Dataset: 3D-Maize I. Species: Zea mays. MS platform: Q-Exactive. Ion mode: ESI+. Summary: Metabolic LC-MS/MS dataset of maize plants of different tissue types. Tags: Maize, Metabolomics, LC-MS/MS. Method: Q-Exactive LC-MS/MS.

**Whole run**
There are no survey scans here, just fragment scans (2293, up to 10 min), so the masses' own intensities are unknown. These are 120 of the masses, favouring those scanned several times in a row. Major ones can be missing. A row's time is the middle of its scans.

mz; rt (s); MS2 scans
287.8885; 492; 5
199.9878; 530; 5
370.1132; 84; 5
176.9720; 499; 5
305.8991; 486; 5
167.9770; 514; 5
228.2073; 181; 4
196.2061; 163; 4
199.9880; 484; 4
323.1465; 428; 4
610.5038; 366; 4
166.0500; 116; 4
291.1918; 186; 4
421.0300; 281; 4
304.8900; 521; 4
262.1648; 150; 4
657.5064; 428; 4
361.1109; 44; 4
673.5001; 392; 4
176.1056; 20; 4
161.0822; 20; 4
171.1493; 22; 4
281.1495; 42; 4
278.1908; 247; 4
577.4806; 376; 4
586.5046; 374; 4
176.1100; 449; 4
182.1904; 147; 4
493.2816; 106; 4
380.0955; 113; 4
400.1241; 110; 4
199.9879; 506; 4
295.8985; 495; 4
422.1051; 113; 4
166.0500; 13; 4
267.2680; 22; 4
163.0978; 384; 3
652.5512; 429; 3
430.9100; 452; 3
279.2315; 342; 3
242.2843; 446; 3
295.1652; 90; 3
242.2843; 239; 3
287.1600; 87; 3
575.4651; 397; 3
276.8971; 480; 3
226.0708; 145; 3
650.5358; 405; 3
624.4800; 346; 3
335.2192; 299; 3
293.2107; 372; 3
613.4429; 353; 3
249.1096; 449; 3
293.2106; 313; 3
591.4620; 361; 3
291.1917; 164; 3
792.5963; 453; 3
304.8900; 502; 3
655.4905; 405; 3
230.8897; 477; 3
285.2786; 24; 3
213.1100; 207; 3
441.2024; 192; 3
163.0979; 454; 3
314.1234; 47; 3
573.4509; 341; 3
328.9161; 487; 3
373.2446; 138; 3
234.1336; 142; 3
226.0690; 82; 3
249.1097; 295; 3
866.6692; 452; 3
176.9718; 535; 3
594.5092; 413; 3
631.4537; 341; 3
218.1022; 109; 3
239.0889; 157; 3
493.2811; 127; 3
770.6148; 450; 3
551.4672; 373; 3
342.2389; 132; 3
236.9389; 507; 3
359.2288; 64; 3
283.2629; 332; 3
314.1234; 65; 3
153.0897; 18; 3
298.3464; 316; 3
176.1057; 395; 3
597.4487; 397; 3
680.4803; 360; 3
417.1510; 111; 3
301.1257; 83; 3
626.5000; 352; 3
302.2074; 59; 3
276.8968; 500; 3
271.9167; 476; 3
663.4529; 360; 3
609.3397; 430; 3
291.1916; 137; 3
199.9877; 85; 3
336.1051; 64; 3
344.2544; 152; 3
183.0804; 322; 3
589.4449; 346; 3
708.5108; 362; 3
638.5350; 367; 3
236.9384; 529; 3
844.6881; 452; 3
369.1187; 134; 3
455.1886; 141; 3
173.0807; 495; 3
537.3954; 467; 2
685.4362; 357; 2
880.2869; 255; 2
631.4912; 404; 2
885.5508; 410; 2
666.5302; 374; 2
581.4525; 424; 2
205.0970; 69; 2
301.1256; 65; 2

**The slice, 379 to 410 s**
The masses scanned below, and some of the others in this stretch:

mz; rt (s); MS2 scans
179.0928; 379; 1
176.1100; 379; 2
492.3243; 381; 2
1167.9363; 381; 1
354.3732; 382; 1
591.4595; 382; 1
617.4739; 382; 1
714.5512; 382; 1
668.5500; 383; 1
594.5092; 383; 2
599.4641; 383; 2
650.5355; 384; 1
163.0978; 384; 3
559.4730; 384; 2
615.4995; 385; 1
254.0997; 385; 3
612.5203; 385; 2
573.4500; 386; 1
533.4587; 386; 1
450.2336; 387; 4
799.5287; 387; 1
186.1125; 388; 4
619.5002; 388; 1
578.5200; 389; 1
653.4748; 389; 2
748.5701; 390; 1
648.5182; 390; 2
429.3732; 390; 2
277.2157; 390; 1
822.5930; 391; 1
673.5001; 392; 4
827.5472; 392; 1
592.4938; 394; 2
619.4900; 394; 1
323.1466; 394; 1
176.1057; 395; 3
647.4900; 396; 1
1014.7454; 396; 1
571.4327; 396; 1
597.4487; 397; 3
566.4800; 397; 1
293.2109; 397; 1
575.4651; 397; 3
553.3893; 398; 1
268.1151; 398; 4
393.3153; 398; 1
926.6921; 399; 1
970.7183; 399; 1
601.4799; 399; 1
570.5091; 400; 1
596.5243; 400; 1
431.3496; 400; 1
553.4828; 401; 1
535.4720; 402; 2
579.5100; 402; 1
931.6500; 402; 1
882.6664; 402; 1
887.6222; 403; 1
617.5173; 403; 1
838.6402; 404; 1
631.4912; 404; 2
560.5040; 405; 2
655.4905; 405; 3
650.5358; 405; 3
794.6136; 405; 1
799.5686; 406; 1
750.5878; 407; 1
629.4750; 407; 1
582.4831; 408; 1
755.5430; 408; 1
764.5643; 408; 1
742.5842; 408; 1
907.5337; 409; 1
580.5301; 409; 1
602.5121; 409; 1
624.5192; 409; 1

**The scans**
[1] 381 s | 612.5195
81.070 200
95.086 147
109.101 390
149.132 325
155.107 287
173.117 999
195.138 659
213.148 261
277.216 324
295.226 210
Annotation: Tentative composition C36H70NO6+. Estimated probability 0.65.

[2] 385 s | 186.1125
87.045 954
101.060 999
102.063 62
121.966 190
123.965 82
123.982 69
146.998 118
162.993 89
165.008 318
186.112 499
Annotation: Tentative composition C9H16NO3+. Another ion of the same compound would help confirm this. Estimated probability 0.85.

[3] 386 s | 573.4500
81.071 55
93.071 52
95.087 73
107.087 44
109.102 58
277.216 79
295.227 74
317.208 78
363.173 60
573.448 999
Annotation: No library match. No formula scored well. Low-mass fragments fit 109.102 C8H13+.

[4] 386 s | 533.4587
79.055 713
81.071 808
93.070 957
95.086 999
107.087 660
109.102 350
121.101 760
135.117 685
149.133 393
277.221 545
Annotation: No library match. No formula scored well. Low-mass fragments fit 135.117 C10H15+, 121.101 C9H13+, 95.086 C7H11+, 93.070 C7H9+, 79.055 C6H7+.

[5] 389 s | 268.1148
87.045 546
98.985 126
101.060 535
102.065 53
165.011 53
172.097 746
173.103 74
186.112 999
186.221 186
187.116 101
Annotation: Likely formula C11H19NO5 ([M+Na]+, ion C11H19NNaO5+). Another ion of the same compound would help confirm this. Estimated probability 0.73.

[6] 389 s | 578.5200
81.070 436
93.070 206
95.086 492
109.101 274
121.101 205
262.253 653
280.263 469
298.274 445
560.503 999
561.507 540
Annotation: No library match. No formula scored well. Low-mass fragments fit 121.101 C9H13+, 109.101 C8H13+, 95.086 C7H11+, 93.070 C7H9+, 81.070 C6H9+.

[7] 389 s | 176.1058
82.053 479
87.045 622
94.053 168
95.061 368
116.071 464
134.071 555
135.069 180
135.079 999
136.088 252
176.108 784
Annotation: Tentative composition C11H14NO+.

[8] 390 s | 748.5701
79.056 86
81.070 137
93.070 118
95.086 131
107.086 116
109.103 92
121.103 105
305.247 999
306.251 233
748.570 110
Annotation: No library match. No formula scored well. Low-mass fragments fit 107.086 C8H11+, 95.086 C7H11+, 93.070 C7H9+, 81.070 C6H9+.

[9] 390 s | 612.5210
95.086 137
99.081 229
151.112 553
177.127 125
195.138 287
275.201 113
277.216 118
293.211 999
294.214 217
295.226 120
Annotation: Tentative composition C36H70NO6+. Another ion of the same compound would help confirm this. Estimated probability 0.52.

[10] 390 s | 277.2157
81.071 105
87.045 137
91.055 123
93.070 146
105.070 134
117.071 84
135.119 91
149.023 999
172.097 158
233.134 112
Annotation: The ion is C18H29O2+. This scan alone may not settle the call. Much of the strong signal is not assigned to this ion.

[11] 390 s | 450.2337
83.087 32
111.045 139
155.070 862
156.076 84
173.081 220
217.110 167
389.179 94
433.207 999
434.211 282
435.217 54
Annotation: Likely 1,4,7,14,17,20-hexaoxacyclohexacosane-8,13,21,26-tetrone, O=C1CCCCC(=O)OCCOCCOC(=O)CCCCC(=O)OCCOCCO1 (C20H32O10, [M+NH4]+). Estimated probability 0.73. Class: Carboxylic acids and derivatives.
Candidates for C20H32O10 [M+NH4]+, with the chance of each: 1,4,7,14,17,20-hexaoxacyclohexacosane-8,13,21,26-tetrone, O=C1CCCCC(=O)OCCOCCOC(=O)CCCCC(=O)OCCOCCO1, p=73%; other, p=27%

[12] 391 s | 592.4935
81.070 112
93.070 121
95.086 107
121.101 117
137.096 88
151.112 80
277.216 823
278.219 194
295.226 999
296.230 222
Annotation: Likely formula C36H62O5 ([M+NH4]+, ion C36H66NO5+). Estimated probability 0.85.

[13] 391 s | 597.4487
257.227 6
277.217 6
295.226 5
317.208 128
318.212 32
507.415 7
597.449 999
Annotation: Elutes with scan 12, and together they fit one molecule, C36H62O5, as [M+NH4]+ there and [M+Na]+ here. The ion is then C36H62NaO5+.

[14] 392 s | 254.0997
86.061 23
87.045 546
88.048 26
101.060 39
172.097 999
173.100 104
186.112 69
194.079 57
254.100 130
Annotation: [M+Na]+ of C10H17NO5; best candidate, uncertain: 2-[acetyl(2-acetyloxyethyl)amino]ethyl acetate, CC(=O)OCCN(CCOC(C)=O)C(C)=O. Estimated probability 0.65. Class: Carboxylic acids and derivatives.
Candidates for C10H17NO5 [M+Na]+, with the chance of each: 2-[acetyl(2-acetyloxyethyl)amino]ethyl acetate, CC(=O)OCCN(CCOC(C)=O)C(C)=O, p=65%; other, p=35%

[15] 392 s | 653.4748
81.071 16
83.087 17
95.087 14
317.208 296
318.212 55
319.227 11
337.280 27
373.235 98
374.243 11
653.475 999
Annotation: Tentative composition C39H66NaO6+.

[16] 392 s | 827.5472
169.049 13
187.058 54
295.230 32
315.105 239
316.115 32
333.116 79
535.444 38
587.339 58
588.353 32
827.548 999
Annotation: Likely formula C43H80O13 ([M+Na]+, ion C43H80NaO13+). Another ion of the same compound would help confirm this. Estimated probability 0.83.

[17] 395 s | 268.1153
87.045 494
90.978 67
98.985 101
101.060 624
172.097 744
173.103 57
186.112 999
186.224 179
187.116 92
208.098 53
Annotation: Likely formula C11H19NO5 ([M+Na]+, ion C11H19NNaO5+). Another ion of the same compound would help confirm this. Estimated probability 0.83.

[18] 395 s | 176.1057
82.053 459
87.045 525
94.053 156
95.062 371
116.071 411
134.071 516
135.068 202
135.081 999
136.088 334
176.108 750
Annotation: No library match. No formula scored well. Low-mass fragments fit 135.081 C9H11O+, 134.071 C7H8N3+.

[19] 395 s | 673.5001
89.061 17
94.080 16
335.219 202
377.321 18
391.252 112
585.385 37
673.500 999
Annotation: Tentative composition C39H70NaO7+. This scan alone may not settle the call. Estimated probability 0.71.

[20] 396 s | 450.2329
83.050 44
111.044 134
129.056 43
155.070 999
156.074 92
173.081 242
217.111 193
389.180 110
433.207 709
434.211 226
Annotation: Likely 1,4,7,14,17,20-hexaoxacyclohexacosane-8,13,21,26-tetrone, O=C1CCCCC(=O)OCCOCCOC(=O)CCCCC(=O)OCCOCCO1 (C20H32O10, [M+NH4]+). Estimated probability 0.74.
Candidates for C20H32O10 [M+NH4]+, with the chance of each: 1,4,7,14,17,20-hexaoxacyclohexacosane-8,13,21,26-tetrone, O=C1CCCCC(=O)OCCOCCOC(=O)CCCCC(=O)OCCOCCO1, p=74%; other, p=26%

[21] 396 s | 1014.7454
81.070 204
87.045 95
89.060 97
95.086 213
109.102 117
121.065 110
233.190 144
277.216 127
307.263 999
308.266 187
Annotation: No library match. No formula scored well. Low-mass fragments fit 121.065 C8H9O+, 109.102 C8H13+, 95.086 C7H11+, 89.060 C4H9O2+, 81.070 C6H9+.

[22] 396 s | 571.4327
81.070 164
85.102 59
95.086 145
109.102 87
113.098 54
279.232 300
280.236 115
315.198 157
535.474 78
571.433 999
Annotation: Tentative composition C34H60NaO5+.

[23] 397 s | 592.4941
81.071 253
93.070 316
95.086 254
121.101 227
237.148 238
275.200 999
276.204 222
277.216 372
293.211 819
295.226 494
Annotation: Likely formula C36H62O5 ([M+NH4]+, ion C36H66NO5+). This scan alone may not settle the call. Estimated probability 0.76.

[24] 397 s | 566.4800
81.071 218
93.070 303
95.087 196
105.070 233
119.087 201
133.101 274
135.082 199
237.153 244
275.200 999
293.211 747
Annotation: Tentative composition C34H64NO5+. Estimated probability 0.81.

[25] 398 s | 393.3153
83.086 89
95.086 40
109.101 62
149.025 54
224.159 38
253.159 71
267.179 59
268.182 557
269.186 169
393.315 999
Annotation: Tentative composition C28H41O+. This spectrum alone may not be enough to confirm it. Estimated probability 0.50.
Candidates for C28H40O [M+H]+, with the chance of each: Ergosta-4,6,8(14),22-tetraen-3-one, CC(C)C(C)C=CC(C)C1CCC2=C3C=CC4=CC(=O)CCC4(C)C3CCC21C, p=18%; other, p=82%

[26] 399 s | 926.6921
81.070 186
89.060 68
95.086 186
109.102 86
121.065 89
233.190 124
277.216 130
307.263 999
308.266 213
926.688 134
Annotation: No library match. No formula scored well. Low-mass fragments fit 121.065 C8H9O+, 109.102 C8H13+, 95.086 C7H11+, 89.060 C4H9O2+, 81.070 C6H9+.

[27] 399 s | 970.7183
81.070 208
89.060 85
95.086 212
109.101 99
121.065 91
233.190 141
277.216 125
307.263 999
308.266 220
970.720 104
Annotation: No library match. No formula scored well. Low-mass fragments fit 121.065 C8H9O+, 109.101 C8H13+, 95.086 C7H11+, 89.060 C4H9O2+, 81.070 C6H9+.

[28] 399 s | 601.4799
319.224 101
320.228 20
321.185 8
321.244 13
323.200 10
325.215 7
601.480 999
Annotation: Likely formula C36H66O5 ([M+Na]+, ion C36H66NaO5+). This scan alone may not settle the call. Estimated probability 0.72.
Candidates for C36H66O5 [M+Na]+, with the chance of each: CCCCCCC(O)CC=CCCCCCCCC(=O)OC(=O)CCCCCCCC=CCC(O)CCCCCC, p=13%; CCCCCCC(CC=CCCCCCCCC(=O)O)OC(CC=CCCCCCCCC(=O)O)CCCCCC, p=5%; C1CCCCCCCC(OC2CCCCCCCCCCCCCCCC3OC3O2)OC2OC2CCCCCCC1, p=4%; 12-[(12R)-12-hydroxyoctadec-9-enoyl]oxyoctadec-2-enoic acid, CCCCCCC(O)CC=CCCCCCCCC(=O)OC(CCCCCC)CCCCCCCCC=CC(=O)O, p=3%; other, p=75%

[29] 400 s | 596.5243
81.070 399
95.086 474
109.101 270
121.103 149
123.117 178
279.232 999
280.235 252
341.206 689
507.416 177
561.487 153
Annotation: Comes out with scan 28, and the two masses fit one molecule, C36H66O5, as [M+Na]+ there and [M+NH4]+ here. That would make the ion C36H70NO5+.

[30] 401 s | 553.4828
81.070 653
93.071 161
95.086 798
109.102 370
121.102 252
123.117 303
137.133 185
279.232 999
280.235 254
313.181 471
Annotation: Tentative composition C34H65O5+. Another ion of the same compound would help confirm this. Estimated probability 0.83.

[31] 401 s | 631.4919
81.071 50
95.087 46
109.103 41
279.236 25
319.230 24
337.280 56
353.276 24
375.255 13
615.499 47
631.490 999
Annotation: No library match. No formula scored well. Low-mass fragments fit 81.071 C6H9+.

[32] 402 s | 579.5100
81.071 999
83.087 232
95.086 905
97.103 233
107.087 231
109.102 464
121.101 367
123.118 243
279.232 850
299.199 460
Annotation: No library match. No formula scored well. Low-mass fragments fit 121.101 C9H13+, 109.102 C8H13+, 95.086 C7H11+, 81.071 C6H9+.

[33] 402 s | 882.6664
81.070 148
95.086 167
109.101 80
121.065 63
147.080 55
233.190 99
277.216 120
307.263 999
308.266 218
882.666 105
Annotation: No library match. No formula scored well. Low-mass fragments fit 121.065 C8H9O+, 109.101 C8H13+, 95.086 C7H11+, 81.070 C6H9+.

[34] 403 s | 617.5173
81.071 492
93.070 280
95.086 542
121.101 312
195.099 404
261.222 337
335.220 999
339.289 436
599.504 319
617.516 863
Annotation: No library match. No formula scored well. Low-mass fragments fit 121.101 C9H13+, 95.086 C7H11+, 93.070 C7H9+.

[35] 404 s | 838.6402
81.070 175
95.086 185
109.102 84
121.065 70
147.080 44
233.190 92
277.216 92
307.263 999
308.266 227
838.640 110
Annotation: Tentatively the lipid HexCer 40:1;O4 (C46H89NO10, [M+Na]+). Another ion of the same compound would help confirm this. Estimated probability 0.52.

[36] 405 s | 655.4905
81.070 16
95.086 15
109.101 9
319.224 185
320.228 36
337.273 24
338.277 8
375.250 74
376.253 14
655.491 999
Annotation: Likely formula C39H68O6 ([M+Na]+, ion C39H68NaO6+). Estimated probability 0.77.

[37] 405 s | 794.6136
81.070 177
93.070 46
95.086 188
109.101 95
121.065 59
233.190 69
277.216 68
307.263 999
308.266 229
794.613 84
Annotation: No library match. No formula scored well. Low-mass fragments fit 121.065 C8H9O+, 109.101 C8H13+, 95.086 C7H11+, 81.070 C6H9+.

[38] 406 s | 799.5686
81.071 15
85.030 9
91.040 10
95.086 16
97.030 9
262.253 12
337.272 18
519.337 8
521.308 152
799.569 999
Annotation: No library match. No formula scored well. Low-mass fragments fit 95.086 C7H11+, 81.071 C6H9+.

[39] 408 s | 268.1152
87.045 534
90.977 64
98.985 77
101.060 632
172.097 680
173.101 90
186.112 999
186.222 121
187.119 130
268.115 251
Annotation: Likely formula C11H19NO5 ([M+Na]+, ion C11H19NNaO5+). Another ion of the same compound would help confirm this. Estimated probability 0.78.

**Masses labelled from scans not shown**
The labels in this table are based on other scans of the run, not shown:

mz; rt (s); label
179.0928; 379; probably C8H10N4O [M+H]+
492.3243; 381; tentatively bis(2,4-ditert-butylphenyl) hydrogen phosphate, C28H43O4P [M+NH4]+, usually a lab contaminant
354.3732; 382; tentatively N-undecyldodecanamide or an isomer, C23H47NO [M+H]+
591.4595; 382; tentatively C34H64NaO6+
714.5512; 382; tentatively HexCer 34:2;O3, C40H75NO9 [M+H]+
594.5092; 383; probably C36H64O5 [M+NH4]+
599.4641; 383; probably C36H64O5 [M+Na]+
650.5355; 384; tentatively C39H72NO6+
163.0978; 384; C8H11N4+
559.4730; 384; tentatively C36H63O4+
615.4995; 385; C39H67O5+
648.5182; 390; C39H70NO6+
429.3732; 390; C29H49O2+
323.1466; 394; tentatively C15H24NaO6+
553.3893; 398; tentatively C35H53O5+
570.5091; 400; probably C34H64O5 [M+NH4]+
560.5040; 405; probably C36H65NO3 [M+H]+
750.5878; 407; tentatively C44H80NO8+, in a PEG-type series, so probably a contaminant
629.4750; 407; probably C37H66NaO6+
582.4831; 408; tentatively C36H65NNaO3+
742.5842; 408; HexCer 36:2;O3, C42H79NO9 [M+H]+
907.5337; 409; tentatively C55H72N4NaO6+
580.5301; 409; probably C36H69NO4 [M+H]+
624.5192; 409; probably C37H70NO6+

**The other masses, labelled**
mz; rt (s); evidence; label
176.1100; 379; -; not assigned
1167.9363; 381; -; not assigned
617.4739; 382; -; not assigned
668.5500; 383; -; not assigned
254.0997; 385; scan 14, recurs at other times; tentatively 2-[acetyl(2-acetyloxyethyl)amino]ethyl acetate, C10H17NO5 [M+Na]+, usually a lab contaminant (perhaps background, or a peak's tail)
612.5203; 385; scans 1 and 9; tentatively C36H70NO6+
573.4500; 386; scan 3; not assigned
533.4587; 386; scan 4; not assigned
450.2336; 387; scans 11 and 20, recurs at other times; likely 1,4,7,14,17,20-hexaoxacyclohexacosane-8,13,21,26-tetrone, C20H32O10 [M+NH4]+, usually a lab contaminant (perhaps background, or a peak's tail)
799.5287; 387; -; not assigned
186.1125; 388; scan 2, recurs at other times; tentatively C9H16NO3+ (perhaps background, or a peak's tail)
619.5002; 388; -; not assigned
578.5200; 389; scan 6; not assigned
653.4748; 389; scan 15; tentatively C39H66NaO6+
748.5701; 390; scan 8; not assigned
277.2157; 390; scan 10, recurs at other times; probably C18H29O2+ (the spectrum may be mixed) (perhaps background, or a peak's tail)
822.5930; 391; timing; probably [M+NH4]+ of the molecule that gives 827.5472 (C43H80O13)
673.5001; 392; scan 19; tentatively C39H70NaO7+
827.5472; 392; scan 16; probably C43H80O13 [M+Na]+
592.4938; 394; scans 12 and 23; probably C36H62O5 [M+NH4]+
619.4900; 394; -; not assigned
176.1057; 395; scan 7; tentatively C11H14NO+
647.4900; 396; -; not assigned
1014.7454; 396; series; probably an ethoxylated polymer, in a series 44.026 Da apart in neutral mass
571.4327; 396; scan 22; tentatively C34H60NaO5+
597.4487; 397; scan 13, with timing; probably [M+Na]+ of the molecule that gives 592.4938 (C36H62O5)
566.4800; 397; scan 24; tentatively C34H64NO5+
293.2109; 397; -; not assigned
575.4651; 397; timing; probably [M+H]+ of the molecule that gives 592.4938 (C36H62O5)
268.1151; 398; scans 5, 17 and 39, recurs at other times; probably C11H19NO5 [M+Na]+ (perhaps background, or a peak's tail)
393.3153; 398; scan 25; tentatively C28H41O+
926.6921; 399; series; probably an ethoxylated polymer, in a series 44.026 Da apart in neutral mass
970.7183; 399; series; probably an ethoxylated polymer, in a series 44.026 Da apart in neutral mass
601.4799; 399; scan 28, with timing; probably [M+Na]+ of the molecule that gives 596.5243 (C36H66O5)
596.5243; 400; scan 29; probably C36H66O5 [M+NH4]+
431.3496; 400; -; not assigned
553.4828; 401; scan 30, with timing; probably [M+H]+ of the molecule that gives 570.5091 (C34H64O5)
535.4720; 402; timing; probably [M+H-H2O]+ of the molecule that gives 570.5091 (C34H64O5)
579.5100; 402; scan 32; not assigned
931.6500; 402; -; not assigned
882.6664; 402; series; probably an ethoxylated polymer, in a series 44.026 Da apart in neutral mass
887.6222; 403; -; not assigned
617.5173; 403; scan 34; not assigned
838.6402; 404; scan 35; tentatively HexCer 40:1;O4, C46H89NO10 [M+Na]+, though it lies in a PEG-type series
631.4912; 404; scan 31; not assigned
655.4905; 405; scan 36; probably C39H68O6 [M+Na]+
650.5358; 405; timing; probably [M+NH4]+ of the molecule that gives 655.4905 (C39H68O6)
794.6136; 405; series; probably an ethoxylated polymer, in a series 44.026 Da apart in neutral mass
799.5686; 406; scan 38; not assigned
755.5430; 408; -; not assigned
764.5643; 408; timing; probably [M+Na]+ of the molecule that gives 742.5842 (HexCer 36:2;O3)
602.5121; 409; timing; probably [M+Na]+ of the molecule that gives 580.5301 (C36H69NO4)

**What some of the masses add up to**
- At 392 s, 2 masses probably come from one molecule, C43H80O13: 827.5472 [M+Na]+ and 822.5930 [M+NH4]+.
- At 394 s, 3 masses probably come from one molecule, C36H62O5: 592.4938 [M+NH4]+, 575.4651 [M+H]+ and 597.4487 [M+Na]+.
- At 400 s, 3 masses probably come from one molecule, C34H64O5: 570.5091 [M+NH4]+, 553.4828 [M+H]+ and 535.4720 [M+H-H2O]+.
- At 400 s, 2 masses probably come from one molecule, C36H66O5: 596.5243 [M+NH4]+ and 601.4799 [M+Na]+.
- At 405 s, 2 masses probably come from one molecule, C39H68O6: 655.4905 [M+Na]+ and 650.5358 [M+NH4]+.
- At 408 s, 2 masses probably come from one molecule, HexCer 36:2;O3 (C42H79NO9): 742.5842 [M+H]+ and 764.5643 [M+Na]+.
- At 409 s, 2 masses probably come from one molecule, C36H69NO4: 580.5301 [M+H]+ and 602.5121 [M+Na]+.